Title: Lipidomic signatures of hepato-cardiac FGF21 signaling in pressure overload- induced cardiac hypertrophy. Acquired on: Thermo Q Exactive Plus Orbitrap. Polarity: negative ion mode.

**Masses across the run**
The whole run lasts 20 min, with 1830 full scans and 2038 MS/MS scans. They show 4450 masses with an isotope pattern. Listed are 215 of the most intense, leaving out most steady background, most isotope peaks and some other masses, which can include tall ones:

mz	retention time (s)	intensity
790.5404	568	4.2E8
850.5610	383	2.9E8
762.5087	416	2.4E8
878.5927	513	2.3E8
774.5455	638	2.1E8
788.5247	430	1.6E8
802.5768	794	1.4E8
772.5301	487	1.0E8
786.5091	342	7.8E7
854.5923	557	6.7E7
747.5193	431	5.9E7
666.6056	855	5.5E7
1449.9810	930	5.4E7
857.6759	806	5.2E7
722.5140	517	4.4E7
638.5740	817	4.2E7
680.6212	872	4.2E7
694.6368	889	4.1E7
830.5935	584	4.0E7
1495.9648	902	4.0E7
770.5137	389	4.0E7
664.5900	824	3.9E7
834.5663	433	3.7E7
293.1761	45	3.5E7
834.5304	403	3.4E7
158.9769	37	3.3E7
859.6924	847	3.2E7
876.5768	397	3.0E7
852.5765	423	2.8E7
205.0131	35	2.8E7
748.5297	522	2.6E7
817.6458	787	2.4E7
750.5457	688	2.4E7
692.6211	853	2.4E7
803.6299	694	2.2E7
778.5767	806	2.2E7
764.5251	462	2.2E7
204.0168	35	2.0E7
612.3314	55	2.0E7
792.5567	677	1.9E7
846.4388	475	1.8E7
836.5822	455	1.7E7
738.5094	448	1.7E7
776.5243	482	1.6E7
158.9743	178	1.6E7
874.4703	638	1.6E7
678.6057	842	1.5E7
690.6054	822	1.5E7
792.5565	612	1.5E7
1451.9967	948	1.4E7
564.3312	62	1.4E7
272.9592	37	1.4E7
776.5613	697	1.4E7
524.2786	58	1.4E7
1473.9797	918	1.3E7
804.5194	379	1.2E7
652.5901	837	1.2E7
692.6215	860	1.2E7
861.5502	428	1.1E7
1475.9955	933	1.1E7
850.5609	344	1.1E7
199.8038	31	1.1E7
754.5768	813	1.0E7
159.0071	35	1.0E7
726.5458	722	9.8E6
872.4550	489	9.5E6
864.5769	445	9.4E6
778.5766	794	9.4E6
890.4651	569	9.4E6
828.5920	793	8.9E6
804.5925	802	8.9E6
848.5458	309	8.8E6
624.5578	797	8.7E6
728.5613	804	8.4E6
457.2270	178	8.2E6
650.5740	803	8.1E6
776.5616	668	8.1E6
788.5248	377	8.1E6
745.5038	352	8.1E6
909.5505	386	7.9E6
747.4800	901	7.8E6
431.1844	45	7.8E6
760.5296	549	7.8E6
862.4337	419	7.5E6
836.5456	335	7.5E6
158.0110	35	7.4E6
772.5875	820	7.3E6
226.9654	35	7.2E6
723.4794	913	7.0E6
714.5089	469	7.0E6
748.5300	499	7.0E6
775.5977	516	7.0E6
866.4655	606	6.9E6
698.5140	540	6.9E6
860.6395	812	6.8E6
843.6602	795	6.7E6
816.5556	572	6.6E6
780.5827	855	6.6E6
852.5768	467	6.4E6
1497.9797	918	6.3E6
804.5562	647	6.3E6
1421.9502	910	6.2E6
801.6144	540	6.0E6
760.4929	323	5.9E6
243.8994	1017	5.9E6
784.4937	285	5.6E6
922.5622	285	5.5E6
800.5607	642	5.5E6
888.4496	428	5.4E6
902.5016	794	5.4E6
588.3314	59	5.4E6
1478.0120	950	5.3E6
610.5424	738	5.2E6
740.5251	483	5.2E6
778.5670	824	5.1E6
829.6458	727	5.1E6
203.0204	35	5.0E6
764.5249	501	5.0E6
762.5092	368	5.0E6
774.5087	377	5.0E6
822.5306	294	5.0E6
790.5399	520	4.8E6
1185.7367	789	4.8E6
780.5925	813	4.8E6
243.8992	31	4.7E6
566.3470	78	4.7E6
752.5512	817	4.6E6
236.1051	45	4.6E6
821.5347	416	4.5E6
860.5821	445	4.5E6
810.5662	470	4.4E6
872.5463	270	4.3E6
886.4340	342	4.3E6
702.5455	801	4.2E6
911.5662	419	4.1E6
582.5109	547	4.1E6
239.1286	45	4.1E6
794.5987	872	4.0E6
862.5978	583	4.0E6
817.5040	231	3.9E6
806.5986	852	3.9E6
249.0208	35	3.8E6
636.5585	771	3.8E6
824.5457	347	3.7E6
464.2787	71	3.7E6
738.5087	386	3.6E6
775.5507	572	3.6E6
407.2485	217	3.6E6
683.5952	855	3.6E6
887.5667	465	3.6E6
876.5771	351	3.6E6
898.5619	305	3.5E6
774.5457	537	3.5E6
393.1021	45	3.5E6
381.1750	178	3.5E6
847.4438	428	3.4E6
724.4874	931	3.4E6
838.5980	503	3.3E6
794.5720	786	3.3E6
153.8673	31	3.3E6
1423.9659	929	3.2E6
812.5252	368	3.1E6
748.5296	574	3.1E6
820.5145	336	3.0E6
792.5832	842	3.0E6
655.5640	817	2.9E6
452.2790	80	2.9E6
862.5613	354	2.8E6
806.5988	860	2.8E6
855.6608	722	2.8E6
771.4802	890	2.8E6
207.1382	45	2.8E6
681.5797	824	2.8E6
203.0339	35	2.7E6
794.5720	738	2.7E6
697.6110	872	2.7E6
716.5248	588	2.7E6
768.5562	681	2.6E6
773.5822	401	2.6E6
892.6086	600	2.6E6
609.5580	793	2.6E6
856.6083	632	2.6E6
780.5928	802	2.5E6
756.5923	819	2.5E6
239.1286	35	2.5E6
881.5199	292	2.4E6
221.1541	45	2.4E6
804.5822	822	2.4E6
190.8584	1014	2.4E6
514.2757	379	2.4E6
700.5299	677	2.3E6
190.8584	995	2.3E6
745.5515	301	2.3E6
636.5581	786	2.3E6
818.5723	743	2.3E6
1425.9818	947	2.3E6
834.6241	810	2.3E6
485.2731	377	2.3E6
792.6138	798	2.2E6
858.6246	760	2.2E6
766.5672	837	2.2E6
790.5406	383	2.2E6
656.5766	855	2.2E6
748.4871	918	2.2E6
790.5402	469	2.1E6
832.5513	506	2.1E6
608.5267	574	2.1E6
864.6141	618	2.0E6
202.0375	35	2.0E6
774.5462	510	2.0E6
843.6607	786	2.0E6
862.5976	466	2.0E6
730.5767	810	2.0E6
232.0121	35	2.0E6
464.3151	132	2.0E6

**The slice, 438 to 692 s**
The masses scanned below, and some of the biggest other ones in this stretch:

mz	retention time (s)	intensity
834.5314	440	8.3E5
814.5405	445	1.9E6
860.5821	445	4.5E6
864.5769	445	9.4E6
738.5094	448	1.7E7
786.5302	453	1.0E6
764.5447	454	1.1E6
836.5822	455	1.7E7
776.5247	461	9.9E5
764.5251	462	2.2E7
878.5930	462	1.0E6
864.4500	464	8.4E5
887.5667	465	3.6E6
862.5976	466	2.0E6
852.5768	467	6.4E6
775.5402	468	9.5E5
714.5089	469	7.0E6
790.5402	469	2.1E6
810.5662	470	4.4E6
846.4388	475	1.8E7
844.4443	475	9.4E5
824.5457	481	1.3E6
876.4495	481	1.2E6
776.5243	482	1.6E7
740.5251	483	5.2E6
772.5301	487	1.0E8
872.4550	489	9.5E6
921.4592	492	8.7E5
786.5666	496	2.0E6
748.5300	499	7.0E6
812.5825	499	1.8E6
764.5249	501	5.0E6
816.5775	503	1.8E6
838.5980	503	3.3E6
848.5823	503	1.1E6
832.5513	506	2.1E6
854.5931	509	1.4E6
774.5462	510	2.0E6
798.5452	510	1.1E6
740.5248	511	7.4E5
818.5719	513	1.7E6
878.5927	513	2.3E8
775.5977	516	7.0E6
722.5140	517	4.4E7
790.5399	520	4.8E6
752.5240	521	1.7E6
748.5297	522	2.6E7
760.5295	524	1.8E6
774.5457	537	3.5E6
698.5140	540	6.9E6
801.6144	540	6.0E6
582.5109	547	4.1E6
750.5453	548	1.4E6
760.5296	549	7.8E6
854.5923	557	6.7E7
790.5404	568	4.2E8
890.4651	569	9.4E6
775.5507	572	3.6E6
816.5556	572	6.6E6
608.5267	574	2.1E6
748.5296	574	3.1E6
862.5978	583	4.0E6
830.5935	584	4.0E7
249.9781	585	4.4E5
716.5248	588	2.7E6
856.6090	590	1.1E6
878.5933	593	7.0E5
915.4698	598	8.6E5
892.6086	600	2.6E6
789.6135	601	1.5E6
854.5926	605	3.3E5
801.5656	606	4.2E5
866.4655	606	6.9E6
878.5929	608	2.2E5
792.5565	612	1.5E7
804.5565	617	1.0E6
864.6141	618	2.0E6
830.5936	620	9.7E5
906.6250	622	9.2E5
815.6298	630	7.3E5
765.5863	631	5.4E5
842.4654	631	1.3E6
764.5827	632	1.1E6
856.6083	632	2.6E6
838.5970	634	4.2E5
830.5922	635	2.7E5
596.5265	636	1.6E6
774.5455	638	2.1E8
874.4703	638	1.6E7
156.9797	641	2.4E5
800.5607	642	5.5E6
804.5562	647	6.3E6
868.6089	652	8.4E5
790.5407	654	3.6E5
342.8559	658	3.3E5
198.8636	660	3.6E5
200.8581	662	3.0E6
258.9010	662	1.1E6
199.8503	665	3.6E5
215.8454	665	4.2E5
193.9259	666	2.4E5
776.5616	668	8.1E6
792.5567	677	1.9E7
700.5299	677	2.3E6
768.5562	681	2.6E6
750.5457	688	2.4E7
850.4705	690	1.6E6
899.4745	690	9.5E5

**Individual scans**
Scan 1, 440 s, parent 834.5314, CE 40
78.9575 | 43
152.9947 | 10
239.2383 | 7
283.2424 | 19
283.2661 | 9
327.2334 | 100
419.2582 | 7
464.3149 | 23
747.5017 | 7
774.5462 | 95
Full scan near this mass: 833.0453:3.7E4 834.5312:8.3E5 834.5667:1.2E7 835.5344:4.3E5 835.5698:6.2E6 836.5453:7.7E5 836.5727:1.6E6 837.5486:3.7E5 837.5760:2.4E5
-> Ion formula C46H77NO10P-; adduct and structure open.
Peak assignments: m/z 464.3149 C23H47NO6P-; m/z 419.2582 C28H35O3-; m/z 327.2334 C22H31O2-; m/z 283.2424 C21H31-; m/z 239.2383 C16H31O-; m/z 152.9947 C3H6O5P-

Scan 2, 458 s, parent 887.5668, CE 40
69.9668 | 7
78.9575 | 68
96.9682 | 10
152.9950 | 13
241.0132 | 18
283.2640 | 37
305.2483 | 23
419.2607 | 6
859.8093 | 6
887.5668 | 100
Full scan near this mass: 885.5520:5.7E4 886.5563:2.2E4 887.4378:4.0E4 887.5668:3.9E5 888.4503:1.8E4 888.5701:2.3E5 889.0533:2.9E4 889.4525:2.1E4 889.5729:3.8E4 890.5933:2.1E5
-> Ion formula C47H84O13P-; adduct and structure open. Class: Glycerophospholipids.
Peak assignments: m/z 887.5668 precursor; m/z 305.2483 C20H33O2-; m/z 283.2640 C18H35O2-; m/z 152.9950 C3H6O5P-

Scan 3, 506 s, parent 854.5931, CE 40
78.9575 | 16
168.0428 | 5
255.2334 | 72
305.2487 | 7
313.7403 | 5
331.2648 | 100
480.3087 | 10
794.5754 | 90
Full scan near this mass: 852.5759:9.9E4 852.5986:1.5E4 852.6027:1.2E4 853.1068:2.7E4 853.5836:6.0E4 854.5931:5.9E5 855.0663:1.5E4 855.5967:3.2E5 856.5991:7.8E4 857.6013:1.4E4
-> Likely formula C46H84NO8P ([M+HCOO]-, ion C47H85NO10P-). Class: Glycerophospholipids.
Peak assignments: m/z 480.3087 C23H47NO7P-; m/z 331.2648 C22H35O2-; m/z 305.2487 C20H33O2-; m/z 255.2334 C16H31O2-; m/z 168.0428 C4H11NO4P-

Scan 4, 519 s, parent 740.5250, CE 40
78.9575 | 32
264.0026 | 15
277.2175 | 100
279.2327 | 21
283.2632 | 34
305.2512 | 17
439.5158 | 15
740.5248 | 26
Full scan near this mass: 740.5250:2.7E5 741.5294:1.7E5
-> Likely formula C41H76NO8P ([M-H]-, ion C41H75NO8P-). Class: Glycerophospholipids.
Peak assignments: m/z 740.5248 precursor; m/z 283.2632 C18H35O2-; m/z 279.2327 C18H31O2-; m/z 277.2175 C18H29O2-

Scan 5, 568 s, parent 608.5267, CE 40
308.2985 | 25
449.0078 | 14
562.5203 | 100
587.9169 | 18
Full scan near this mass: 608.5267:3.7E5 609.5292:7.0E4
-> Ion formula C37H70NO5-; adduct and structure open.
Peak assignments: m/z 562.5203 C36H68NO3- loss of CH2O2

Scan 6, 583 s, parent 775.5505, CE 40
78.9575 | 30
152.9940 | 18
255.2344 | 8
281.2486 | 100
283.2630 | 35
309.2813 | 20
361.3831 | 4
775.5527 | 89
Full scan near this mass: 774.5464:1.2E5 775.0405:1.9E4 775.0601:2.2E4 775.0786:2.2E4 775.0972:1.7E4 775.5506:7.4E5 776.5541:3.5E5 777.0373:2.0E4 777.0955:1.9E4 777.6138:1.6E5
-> Likely the lipid PE O-40:7 (C45H78NO7P, [M-H]-). What was isolated is the M+1 isotope of that ion.

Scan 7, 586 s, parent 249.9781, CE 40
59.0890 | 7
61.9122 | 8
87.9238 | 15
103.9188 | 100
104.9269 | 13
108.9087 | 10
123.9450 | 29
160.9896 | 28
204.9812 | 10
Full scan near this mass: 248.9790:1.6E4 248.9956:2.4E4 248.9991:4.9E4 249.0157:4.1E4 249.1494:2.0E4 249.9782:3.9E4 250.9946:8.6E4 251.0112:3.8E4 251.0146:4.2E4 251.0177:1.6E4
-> Likely inorganic or metal-containing ion.

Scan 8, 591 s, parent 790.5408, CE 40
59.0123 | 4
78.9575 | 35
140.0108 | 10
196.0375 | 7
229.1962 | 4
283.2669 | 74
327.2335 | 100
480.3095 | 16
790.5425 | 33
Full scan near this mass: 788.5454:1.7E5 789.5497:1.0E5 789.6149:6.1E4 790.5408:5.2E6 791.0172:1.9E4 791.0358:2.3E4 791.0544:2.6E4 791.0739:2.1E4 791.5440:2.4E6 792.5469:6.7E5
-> Likely formula C45H78NO8P ([M-H]-, ion C45H77NO8P-). Class: Glycerophospholipids.
Peak assignments: m/z 790.5425 precursor; m/z 480.3095 C23H47NO7P-; m/z 327.2335 C22H31O2-; m/z 229.1962 C17H25-; m/z 196.0375 C5H11NO5P-; m/z 140.0108 C2H7NO4P-

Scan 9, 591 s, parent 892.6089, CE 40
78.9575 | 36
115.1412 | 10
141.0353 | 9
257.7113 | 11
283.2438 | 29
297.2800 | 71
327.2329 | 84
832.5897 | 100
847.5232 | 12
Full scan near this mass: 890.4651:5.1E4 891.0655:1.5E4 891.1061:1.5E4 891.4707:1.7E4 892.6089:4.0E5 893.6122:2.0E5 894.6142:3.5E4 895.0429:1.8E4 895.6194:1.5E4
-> The fragments point to phosphatidylcholine: PC 19:0_22:6, C49H86NO8P, [M+HCOO]-.
Peak assignments: m/z 327.2329 C22H31O2-; m/z 297.2800 C19H37O2-

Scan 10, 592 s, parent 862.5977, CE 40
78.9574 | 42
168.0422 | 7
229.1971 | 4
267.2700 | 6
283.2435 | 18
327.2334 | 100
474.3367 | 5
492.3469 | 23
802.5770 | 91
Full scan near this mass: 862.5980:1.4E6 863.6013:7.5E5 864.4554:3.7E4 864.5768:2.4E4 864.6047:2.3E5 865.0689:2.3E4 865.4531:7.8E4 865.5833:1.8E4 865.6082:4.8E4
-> Likely formula C48H84NO7P ([M+HCOO]-, ion C49H85NO9P-). Class: Glycerophospholipids.
Peak assignments: m/z 492.3469 C32H46NO3-; m/z 474.3367 C32H44NO2-; m/z 327.2334 C22H31O2-; m/z 283.2435 C21H31-; m/z 267.2700 C18H35O-; m/z 168.0422 C4H11NO4P-

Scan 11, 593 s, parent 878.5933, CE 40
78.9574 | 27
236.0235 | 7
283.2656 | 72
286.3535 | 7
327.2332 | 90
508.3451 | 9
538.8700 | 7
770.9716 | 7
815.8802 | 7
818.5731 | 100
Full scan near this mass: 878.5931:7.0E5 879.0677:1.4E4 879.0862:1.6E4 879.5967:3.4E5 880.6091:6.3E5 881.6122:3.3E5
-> The fragments point to phosphatidylcholine: PC 18:0_22:6, C48H84NO8P, [M+HCOO]-.
Peak assignments: m/z 327.2332 C22H31O2-

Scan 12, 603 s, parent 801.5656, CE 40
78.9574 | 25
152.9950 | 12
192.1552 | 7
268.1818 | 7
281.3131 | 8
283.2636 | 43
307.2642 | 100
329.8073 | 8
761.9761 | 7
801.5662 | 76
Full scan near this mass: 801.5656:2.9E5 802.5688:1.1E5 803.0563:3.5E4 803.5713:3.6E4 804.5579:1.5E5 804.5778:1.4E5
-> PG 18:0_20:2, C44H83O10P, [M-H]-; phosphatidylglycerol (or its isomer BMP) by its class-specific fragments.
Peak assignments: m/z 801.5662 precursor; m/z 307.2642 C20H35O2-; m/z 283.2636 C18H35O2-; m/z 152.9950 C3H6O5P-

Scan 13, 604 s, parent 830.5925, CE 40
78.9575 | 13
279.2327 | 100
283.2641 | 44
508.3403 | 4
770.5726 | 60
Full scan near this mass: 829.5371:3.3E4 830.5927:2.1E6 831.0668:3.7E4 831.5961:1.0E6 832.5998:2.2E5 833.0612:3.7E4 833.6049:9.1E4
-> Level 3: PC 18:0_18:2 | C44H84NO8P | [M+HCOO]-.
Peak assignments: m/z 508.3403 C25H51NO7P-; m/z 283.2641 C18H35O2-; m/z 279.2327 C18H31O2-

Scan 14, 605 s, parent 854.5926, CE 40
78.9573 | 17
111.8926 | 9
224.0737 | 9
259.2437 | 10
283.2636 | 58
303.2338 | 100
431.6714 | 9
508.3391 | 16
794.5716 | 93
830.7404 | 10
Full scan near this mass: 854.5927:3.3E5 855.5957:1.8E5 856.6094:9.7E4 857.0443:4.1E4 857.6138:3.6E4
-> Level 3: PC 18:0_20:4 | C46H84NO8P | [M+HCOO]-.
Peak assignments: m/z 794.5716 C45H81NO8P- loss of C2H4O2; m/z 508.3391 C25H51NO7P-; m/z 283.2636 C18H35O2-; m/z 259.2437 C19H31-

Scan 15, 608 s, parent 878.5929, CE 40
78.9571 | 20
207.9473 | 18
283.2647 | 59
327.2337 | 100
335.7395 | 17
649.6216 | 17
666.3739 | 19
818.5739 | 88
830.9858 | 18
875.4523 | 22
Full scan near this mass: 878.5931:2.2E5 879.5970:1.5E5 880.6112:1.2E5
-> The fragments point to phosphatidylcholine: PC 18:0_22:6, C48H84NO8P, [M+HCOO]-. Double-bond positions are not determined.
Peak assignments: m/z 283.2647 C18H35O2-

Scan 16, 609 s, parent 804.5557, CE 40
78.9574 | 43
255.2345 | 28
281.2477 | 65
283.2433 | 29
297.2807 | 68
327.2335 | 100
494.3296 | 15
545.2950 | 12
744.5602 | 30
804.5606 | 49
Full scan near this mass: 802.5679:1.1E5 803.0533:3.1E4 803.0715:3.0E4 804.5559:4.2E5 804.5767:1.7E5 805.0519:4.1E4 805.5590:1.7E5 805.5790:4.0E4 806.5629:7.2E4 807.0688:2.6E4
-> phosphatidylethanolamine; PE 19:0_22:6; C46H80NO8P; [M-H]-.
Peak assignments: m/z 804.5606 precursor; m/z 327.2335 C22H31O2-; m/z 283.2433 C21H31-; m/z 281.2477 C18H33O2-

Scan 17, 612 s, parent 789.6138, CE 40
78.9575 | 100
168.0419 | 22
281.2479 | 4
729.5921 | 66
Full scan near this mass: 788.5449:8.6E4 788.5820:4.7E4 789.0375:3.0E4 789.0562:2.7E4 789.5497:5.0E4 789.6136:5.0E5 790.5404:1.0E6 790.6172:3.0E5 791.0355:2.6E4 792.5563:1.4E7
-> Fragments are those of a sphingomyelin. Mass fits SM 37:1;O2, C42H85N2O6P, as [M+HCOO]-.
Peak assignments: m/z 729.5921 C41H82N2O6P- loss of C2H4O2; m/z 281.2479 C18H33O2-; m/z 168.0419 C4H11NO4P-

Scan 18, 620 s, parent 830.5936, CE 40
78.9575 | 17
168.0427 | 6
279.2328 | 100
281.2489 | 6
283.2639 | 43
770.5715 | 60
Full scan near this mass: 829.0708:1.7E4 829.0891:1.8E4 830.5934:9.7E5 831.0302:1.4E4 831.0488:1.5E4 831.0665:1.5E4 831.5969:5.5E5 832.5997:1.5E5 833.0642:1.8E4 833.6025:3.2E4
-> Fragments are those of a phosphatidylcholine. Mass fits PC 18:0_18:2, C44H84NO8P, as [M+HCOO]-.
Peak assignments: m/z 770.5715 C43H81NO8P- loss of C2H4O2; m/z 283.2639 C18H35O2-; m/z 281.2489 C18H33O2-; m/z 279.2328 C18H31O2-; m/z 168.0427 C4H11NO4P-

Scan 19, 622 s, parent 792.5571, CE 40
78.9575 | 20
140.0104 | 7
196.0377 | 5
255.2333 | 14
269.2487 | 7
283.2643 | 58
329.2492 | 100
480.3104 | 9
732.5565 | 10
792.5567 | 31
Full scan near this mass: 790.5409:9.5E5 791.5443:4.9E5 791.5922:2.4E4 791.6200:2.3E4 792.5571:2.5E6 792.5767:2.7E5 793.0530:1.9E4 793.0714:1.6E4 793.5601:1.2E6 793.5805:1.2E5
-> Level 3: PE 18:0_22:5 | C45H80NO8P | [M-H]-.
Peak assignments: m/z 792.5567 precursor; m/z 283.2643 C18H35O2-; m/z 269.2487 C17H33O2-; m/z 255.2333 C16H31O2-; m/z 196.0377 C5H11NO5P-

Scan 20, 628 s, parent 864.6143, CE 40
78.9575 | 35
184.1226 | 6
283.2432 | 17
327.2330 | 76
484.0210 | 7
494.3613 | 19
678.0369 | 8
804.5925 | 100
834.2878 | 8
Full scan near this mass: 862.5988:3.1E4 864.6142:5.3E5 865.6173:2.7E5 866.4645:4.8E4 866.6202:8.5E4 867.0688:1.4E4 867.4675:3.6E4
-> [M+HCOO]- of PC O-40:6, C48H86NO7P.
Peak assignments: m/z 804.5925 C47H83NO7P- loss of C2H4O2; m/z 494.3613 C25H53NO6P-; m/z 327.2330 C22H31O2-; m/z 283.2432 C21H31-

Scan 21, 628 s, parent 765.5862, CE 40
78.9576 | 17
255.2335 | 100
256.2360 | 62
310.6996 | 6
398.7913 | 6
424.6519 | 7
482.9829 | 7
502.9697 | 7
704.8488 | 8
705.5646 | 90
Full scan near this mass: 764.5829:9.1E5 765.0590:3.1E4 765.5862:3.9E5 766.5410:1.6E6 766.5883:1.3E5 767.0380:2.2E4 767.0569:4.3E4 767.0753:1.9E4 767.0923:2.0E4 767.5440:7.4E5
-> Ion formula C41H83NO9P-; adduct and structure open. What was isolated is the M+1 isotope of that ion.

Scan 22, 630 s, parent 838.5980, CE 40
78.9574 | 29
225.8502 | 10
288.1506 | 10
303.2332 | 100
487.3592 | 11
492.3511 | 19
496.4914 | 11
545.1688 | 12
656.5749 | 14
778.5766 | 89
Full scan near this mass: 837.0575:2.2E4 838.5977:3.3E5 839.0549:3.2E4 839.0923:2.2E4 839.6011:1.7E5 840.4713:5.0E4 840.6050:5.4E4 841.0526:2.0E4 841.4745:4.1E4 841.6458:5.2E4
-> Likely the lipid PC O-38:5 (C46H84NO7P, [M+HCOO]-).
Peak assignments: m/z 778.5766 C45H81NO7P- loss of C2H4O2; m/z 303.2332 C20H31O2-; m/z 288.1506 C21H20O-•

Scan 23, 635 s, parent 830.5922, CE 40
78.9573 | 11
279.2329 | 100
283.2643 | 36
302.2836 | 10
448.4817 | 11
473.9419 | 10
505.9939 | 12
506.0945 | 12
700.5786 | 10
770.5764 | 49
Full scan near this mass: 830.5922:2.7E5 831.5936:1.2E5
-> Likely formula C44H84NO8P ([M+HCOO]-, ion C45H85NO10P-). Class: Glycerophospholipids.
Peak assignments: m/z 700.5786 C44H79NO3P-; m/z 283.2643 C18H35O2-; m/z 279.2329 C18H31O2-

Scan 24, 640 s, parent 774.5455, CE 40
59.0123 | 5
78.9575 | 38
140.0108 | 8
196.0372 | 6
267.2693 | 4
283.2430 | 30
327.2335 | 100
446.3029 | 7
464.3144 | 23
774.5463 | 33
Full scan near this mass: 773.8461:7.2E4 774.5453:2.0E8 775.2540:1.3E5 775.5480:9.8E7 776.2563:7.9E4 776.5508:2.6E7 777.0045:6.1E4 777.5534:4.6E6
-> A weak lead: PE O-40:7, C45H78NO7P, [M-H]-.
Peak assignments: m/z 774.5463 precursor; m/z 464.3144 C23H47NO6P-; m/z 446.3029 C23H45NO5P-; m/z 327.2335 C22H31O2-; m/z 283.2430 C21H31-; m/z 267.2693 C18H35O-; m/z 196.0372 C5H11NO5P-; m/z 140.0108 C2H7NO4P-

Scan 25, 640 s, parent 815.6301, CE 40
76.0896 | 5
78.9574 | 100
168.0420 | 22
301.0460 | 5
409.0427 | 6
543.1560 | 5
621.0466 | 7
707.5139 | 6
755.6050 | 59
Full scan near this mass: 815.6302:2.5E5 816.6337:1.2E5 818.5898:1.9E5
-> Fragments are those of a sphingomyelin. Mass fits SM 39:2;O2, C44H87N2O6P, as [M+HCOO]-. Sum composition; the individual chains are not resolved.
Peak assignments: m/z 755.6050 C43H84N2O6P- loss of C2H4O2; m/z 168.0420 C4H11NO4P-

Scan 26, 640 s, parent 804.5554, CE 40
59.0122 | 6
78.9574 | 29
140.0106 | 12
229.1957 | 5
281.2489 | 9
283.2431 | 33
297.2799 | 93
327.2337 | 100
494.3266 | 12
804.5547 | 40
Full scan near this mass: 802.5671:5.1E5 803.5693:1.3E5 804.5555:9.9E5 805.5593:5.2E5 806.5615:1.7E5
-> [M-H]- of PE 19:0_22:6, C46H80NO8P (rule-based lipid annotation).
Peak assignments: m/z 804.5547 precursor; m/z 494.3266 C31H44NO4-; m/z 297.2799 C19H37O2-; m/z 283.2431 C21H31-; m/z 281.2489 C18H33O2-; m/z 229.1957 C17H25-; m/z 140.0106 C6H4O4-•

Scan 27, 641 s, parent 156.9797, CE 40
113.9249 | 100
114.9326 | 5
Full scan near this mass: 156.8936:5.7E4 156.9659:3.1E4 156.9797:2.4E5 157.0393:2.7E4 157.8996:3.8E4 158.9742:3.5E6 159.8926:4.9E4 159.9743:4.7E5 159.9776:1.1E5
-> Likely inorganic or metal-containing ion.

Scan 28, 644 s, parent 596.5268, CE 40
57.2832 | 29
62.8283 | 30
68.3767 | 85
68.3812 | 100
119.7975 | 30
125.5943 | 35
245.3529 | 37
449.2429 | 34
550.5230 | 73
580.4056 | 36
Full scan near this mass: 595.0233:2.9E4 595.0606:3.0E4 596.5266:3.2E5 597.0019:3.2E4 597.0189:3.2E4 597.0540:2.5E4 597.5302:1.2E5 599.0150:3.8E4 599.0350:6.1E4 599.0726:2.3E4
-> Ion formula probably C36H70NO5-. Much of the strong signal is not assigned to this ion.

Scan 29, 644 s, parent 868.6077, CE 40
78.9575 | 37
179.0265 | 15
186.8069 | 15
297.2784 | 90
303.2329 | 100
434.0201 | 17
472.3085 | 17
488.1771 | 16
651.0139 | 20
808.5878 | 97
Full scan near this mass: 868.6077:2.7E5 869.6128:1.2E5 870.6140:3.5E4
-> The fragments point to phosphatidylcholine: PC 19:0_20:4, C47H86NO8P, [M+HCOO]-.
Peak assignments: m/z 303.2329 C20H31O2-

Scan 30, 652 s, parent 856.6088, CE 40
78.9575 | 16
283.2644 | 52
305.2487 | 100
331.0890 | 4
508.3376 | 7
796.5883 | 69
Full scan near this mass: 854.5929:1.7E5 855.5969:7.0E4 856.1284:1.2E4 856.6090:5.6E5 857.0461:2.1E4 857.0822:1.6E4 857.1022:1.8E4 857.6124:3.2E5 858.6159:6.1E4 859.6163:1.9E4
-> The fragments point to phosphatidylcholine: PC 18:0_20:3, C46H86NO8P, [M+HCOO]-.
Peak assignments: m/z 305.2487 C20H33O2-; m/z 283.2644 C18H35O2-

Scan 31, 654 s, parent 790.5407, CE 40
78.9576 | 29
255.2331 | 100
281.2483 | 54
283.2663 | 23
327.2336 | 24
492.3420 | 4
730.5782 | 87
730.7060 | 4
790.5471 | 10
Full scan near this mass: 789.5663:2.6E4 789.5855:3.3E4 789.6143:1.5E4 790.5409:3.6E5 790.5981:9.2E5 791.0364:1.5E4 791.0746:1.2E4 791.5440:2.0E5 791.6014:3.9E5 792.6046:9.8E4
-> Likely formula C45H78NO8P ([M-H]-, ion C45H77NO8P-). Class: Glycerophospholipids. The spectrum may be mixed.
Chance of each structure for C45H78NO8P [M-H]-: PE-NMe2(22:6(4Z,7Z,10Z,13Z,16Z,19Z)/16:0), CCC=CCC=CCC=CCC=CCC=CCC=CCCC(=O)OCC(COP(=O)(O)OCCN(C)C)OC(=O)CCCCCCCCCCCCCCC: 14%; PE-NMe2(16:0/22:6(4Z,7Z,10Z,13Z,16Z,19Z)), CCC=CCC=CCC=CCC=CCC=CCC=CCCC(=O)OC(COC(=O)CCCCCCCCCCCCCCC)COP(=O)(O)OCCN(C)C: 13%; PE-NMe2(20:5(5Z,8Z,11Z,14Z,17Z)/18:1(9Z)), CCC=CCC=CCC=CCC=CCC=CCCCC(=O)OCC(COP(=O)(O)OCCN(C)C)OC(=O)CCCCCCCC=CCCCCCCCC: 9%; PE-NMe2(18:1(9Z)/20:5(5Z,8Z,11Z,14Z,17Z)), CCC=CCC=CCC=CCC=CCC=CCCCC(=O)OC(COC(=O)CCCCCCCC=CCCCCCCCC)COP(=O)(O)OCCN(C)C: 7%; none of these: 57%
Peak assignments: m/z 790.5471 precursor; m/z 281.2483 C18H33O2-; m/z 255.2331 C16H31O2-

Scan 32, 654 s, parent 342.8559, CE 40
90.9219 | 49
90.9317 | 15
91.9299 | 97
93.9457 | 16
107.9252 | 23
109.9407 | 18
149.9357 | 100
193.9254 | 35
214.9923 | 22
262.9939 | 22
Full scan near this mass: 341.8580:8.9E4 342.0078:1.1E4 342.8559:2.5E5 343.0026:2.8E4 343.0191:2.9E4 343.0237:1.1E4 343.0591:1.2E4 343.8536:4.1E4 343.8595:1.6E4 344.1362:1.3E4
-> Likely inorganic or metal-containing ion.

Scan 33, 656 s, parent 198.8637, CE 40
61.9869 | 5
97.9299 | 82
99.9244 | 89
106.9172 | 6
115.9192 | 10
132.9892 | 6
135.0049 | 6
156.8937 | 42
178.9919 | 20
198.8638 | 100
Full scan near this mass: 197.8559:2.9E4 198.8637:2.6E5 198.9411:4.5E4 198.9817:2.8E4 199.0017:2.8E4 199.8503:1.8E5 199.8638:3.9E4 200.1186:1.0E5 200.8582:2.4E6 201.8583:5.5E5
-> Likely inorganic or metal-containing ion.

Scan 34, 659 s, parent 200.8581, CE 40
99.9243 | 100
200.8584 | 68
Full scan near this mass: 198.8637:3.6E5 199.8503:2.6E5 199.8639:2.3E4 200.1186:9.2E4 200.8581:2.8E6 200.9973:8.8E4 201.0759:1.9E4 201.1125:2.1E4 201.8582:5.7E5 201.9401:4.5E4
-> Likely inorganic or metal-containing ion.

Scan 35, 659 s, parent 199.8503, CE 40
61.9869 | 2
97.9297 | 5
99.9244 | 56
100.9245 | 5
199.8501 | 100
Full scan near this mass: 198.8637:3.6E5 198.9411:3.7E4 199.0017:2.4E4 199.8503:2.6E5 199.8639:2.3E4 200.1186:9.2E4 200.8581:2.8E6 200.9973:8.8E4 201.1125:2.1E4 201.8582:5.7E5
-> Likely inorganic or metal-containing ion.

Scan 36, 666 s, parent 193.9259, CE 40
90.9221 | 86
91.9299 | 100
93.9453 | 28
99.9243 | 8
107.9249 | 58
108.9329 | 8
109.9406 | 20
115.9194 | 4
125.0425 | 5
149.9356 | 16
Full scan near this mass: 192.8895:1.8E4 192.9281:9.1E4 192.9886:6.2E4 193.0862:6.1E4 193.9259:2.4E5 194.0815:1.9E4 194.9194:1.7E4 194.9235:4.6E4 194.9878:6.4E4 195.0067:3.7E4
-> Likely inorganic or metal-containing ion.

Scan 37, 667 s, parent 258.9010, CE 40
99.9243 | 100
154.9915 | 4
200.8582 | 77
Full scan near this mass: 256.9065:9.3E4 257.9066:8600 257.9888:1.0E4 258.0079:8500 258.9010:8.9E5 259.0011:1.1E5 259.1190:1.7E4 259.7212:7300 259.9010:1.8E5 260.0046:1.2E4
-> Likely inorganic or metal-containing ion.

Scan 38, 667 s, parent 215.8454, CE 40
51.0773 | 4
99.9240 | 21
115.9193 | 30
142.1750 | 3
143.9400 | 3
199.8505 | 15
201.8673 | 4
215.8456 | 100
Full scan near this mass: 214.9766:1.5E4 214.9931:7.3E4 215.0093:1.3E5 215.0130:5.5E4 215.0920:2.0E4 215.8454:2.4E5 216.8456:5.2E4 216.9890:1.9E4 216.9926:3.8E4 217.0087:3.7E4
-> Likely inorganic or metal-containing ion.

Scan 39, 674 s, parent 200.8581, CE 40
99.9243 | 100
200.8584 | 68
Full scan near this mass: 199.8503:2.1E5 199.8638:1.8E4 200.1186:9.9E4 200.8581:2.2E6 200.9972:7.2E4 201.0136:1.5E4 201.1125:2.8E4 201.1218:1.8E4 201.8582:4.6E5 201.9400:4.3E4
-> Likely inorganic or metal-containing ion.

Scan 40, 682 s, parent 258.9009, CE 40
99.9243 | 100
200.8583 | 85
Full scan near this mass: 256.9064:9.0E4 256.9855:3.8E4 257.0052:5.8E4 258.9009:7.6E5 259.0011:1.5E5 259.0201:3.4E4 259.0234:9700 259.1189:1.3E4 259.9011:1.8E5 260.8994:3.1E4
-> Likely inorganic or metal-containing ion.

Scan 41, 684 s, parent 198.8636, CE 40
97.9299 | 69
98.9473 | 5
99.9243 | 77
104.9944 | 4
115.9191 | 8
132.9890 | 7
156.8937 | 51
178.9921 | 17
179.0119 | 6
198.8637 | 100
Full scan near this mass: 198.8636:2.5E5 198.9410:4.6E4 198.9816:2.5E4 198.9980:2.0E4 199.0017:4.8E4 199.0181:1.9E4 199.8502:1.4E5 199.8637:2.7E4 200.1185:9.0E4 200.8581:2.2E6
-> Likely inorganic or metal-containing ion.

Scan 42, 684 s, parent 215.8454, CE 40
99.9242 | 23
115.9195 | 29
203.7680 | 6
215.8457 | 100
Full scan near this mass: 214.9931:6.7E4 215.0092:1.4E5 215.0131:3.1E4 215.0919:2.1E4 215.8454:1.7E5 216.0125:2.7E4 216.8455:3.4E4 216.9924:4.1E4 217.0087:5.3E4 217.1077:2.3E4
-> Likely inorganic or metal-containing ion. This scan alone may not settle the call.

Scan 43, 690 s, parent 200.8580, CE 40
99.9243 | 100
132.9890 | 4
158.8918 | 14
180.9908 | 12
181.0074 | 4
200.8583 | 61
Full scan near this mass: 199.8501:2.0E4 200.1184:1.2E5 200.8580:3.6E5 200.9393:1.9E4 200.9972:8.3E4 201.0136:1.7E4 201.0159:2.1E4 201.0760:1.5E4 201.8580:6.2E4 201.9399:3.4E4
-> Likely inorganic or metal-containing ion.

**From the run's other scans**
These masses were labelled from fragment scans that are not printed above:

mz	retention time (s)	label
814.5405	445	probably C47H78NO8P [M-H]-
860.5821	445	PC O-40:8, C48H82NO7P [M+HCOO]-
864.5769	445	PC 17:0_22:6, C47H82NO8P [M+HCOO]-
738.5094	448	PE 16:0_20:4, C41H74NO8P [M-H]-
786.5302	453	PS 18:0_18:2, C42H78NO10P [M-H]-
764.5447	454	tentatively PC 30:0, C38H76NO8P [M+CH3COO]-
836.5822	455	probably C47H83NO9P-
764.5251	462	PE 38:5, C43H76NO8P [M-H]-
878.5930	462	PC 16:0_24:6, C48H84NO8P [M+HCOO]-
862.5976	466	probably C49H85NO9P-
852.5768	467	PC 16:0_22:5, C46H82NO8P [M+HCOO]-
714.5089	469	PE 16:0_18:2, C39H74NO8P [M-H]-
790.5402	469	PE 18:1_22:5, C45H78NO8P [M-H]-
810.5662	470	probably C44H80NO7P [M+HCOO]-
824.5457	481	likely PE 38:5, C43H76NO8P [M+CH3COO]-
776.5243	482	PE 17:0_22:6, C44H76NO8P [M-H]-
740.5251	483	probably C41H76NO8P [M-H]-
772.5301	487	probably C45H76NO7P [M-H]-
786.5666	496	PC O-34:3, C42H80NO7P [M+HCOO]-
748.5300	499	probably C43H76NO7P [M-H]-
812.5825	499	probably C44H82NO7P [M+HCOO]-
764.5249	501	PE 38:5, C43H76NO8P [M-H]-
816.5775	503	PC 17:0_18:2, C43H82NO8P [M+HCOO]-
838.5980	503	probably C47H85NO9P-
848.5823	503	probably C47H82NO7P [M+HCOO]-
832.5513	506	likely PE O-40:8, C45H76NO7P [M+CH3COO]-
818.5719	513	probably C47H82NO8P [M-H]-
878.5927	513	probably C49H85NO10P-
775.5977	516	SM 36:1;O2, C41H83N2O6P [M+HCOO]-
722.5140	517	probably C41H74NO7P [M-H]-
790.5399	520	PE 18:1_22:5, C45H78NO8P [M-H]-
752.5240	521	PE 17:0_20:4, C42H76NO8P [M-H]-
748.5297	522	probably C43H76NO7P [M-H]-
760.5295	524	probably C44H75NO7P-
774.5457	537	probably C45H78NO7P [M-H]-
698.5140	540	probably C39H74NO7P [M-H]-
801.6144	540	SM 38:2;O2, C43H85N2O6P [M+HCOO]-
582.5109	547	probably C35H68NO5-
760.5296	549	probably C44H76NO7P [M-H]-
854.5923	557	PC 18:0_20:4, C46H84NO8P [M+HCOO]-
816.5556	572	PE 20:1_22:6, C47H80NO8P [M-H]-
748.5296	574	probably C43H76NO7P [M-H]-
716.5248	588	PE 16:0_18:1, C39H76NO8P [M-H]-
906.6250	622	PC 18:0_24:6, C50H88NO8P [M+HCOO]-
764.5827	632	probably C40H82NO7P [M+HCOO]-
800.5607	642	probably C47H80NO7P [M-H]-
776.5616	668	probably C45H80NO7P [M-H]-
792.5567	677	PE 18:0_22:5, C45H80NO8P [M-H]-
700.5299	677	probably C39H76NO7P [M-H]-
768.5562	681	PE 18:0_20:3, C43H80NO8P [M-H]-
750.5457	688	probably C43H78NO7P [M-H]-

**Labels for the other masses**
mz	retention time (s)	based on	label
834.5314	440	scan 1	C46H77NO10P-
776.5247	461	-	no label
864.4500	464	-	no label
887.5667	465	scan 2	C47H84O13P-
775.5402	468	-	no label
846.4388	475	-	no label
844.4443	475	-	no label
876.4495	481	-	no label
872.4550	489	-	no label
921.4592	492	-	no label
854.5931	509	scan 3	probably C46H84NO8P [M+HCOO]-
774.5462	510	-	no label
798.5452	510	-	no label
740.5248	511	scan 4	probably C41H76NO8P [M-H]-
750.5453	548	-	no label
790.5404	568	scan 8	probably C45H78NO8P [M-H]-
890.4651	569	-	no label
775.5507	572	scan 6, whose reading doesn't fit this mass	no label
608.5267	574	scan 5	C37H70NO5-
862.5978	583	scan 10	probably C48H84NO7P [M+HCOO]-
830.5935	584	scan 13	PC 18:0_18:2, C44H84NO8P [M+HCOO]-
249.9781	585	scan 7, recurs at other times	probably an inorganic or metal-containing ion (perhaps background, or a peak's tail)
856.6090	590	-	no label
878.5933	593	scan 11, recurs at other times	PC 18:0_22:6, C48H84NO8P [M+HCOO]- (perhaps background, or a peak's tail)
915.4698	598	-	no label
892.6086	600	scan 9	PC 19:0_22:6, C49H86NO8P [M+HCOO]-
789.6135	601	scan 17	SM 37:1;O2, C42H85N2O6P [M+HCOO]-
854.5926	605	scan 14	PC 18:0_20:4, C46H84NO8P [M+HCOO]-
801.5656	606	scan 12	PG 18:0_20:2 or its isomer BMP, C44H83O10P [M-H]-
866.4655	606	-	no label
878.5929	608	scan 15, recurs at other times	PC 18:0_22:6, C48H84NO8P [M+HCOO]- (perhaps background, or a peak's tail)
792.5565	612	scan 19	PE 18:0_22:5, C45H80NO8P [M-H]-
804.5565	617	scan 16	PE 19:0_22:6, C46H80NO8P [M-H]-
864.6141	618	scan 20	PC O-40:6, C48H86NO7P [M+HCOO]-
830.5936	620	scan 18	PC 18:0_18:2, C44H84NO8P [M+HCOO]-
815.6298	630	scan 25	SM 39:2;O2, C44H87N2O6P [M+HCOO]-
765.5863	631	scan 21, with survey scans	probably an isotope peak of 764.5827
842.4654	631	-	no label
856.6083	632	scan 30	PC 18:0_20:3, C46H86NO8P [M+HCOO]-
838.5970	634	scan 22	likely PC O-38:5, C46H84NO7P [M+HCOO]-
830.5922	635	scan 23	probably C44H84NO8P [M+HCOO]-
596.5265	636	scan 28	tentatively C36H70NO5- (the spectrum may be mixed)
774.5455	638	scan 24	tentatively PE O-40:7, C45H78NO7P [M-H]-
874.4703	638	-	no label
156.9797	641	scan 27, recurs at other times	probably an inorganic or metal-containing ion (perhaps background, or a peak's tail)
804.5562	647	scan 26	PE 19:0_22:6, C46H80NO8P [M-H]-
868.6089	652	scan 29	PC 19:0_20:4, C47H86NO8P [M+HCOO]-
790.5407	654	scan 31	probably C45H78NO8P [M-H]- (the spectrum may be mixed)
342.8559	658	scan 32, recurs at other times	probably an inorganic or metal-containing ion (perhaps background, or a peak's tail)
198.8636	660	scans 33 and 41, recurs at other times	probably an inorganic or metal-containing ion (perhaps background, or a peak's tail)
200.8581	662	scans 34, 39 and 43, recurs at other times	probably an inorganic or metal-containing ion (perhaps background, or a peak's tail)
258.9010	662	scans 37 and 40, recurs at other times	probably an inorganic or metal-containing ion (perhaps background, or a peak's tail)
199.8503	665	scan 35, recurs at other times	probably an inorganic or metal-containing ion (perhaps background, or a peak's tail)
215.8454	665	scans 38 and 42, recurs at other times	probably an inorganic or metal-containing ion (perhaps background, or a peak's tail)
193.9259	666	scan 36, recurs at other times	probably an inorganic or metal-containing ion (perhaps background, or a peak's tail)
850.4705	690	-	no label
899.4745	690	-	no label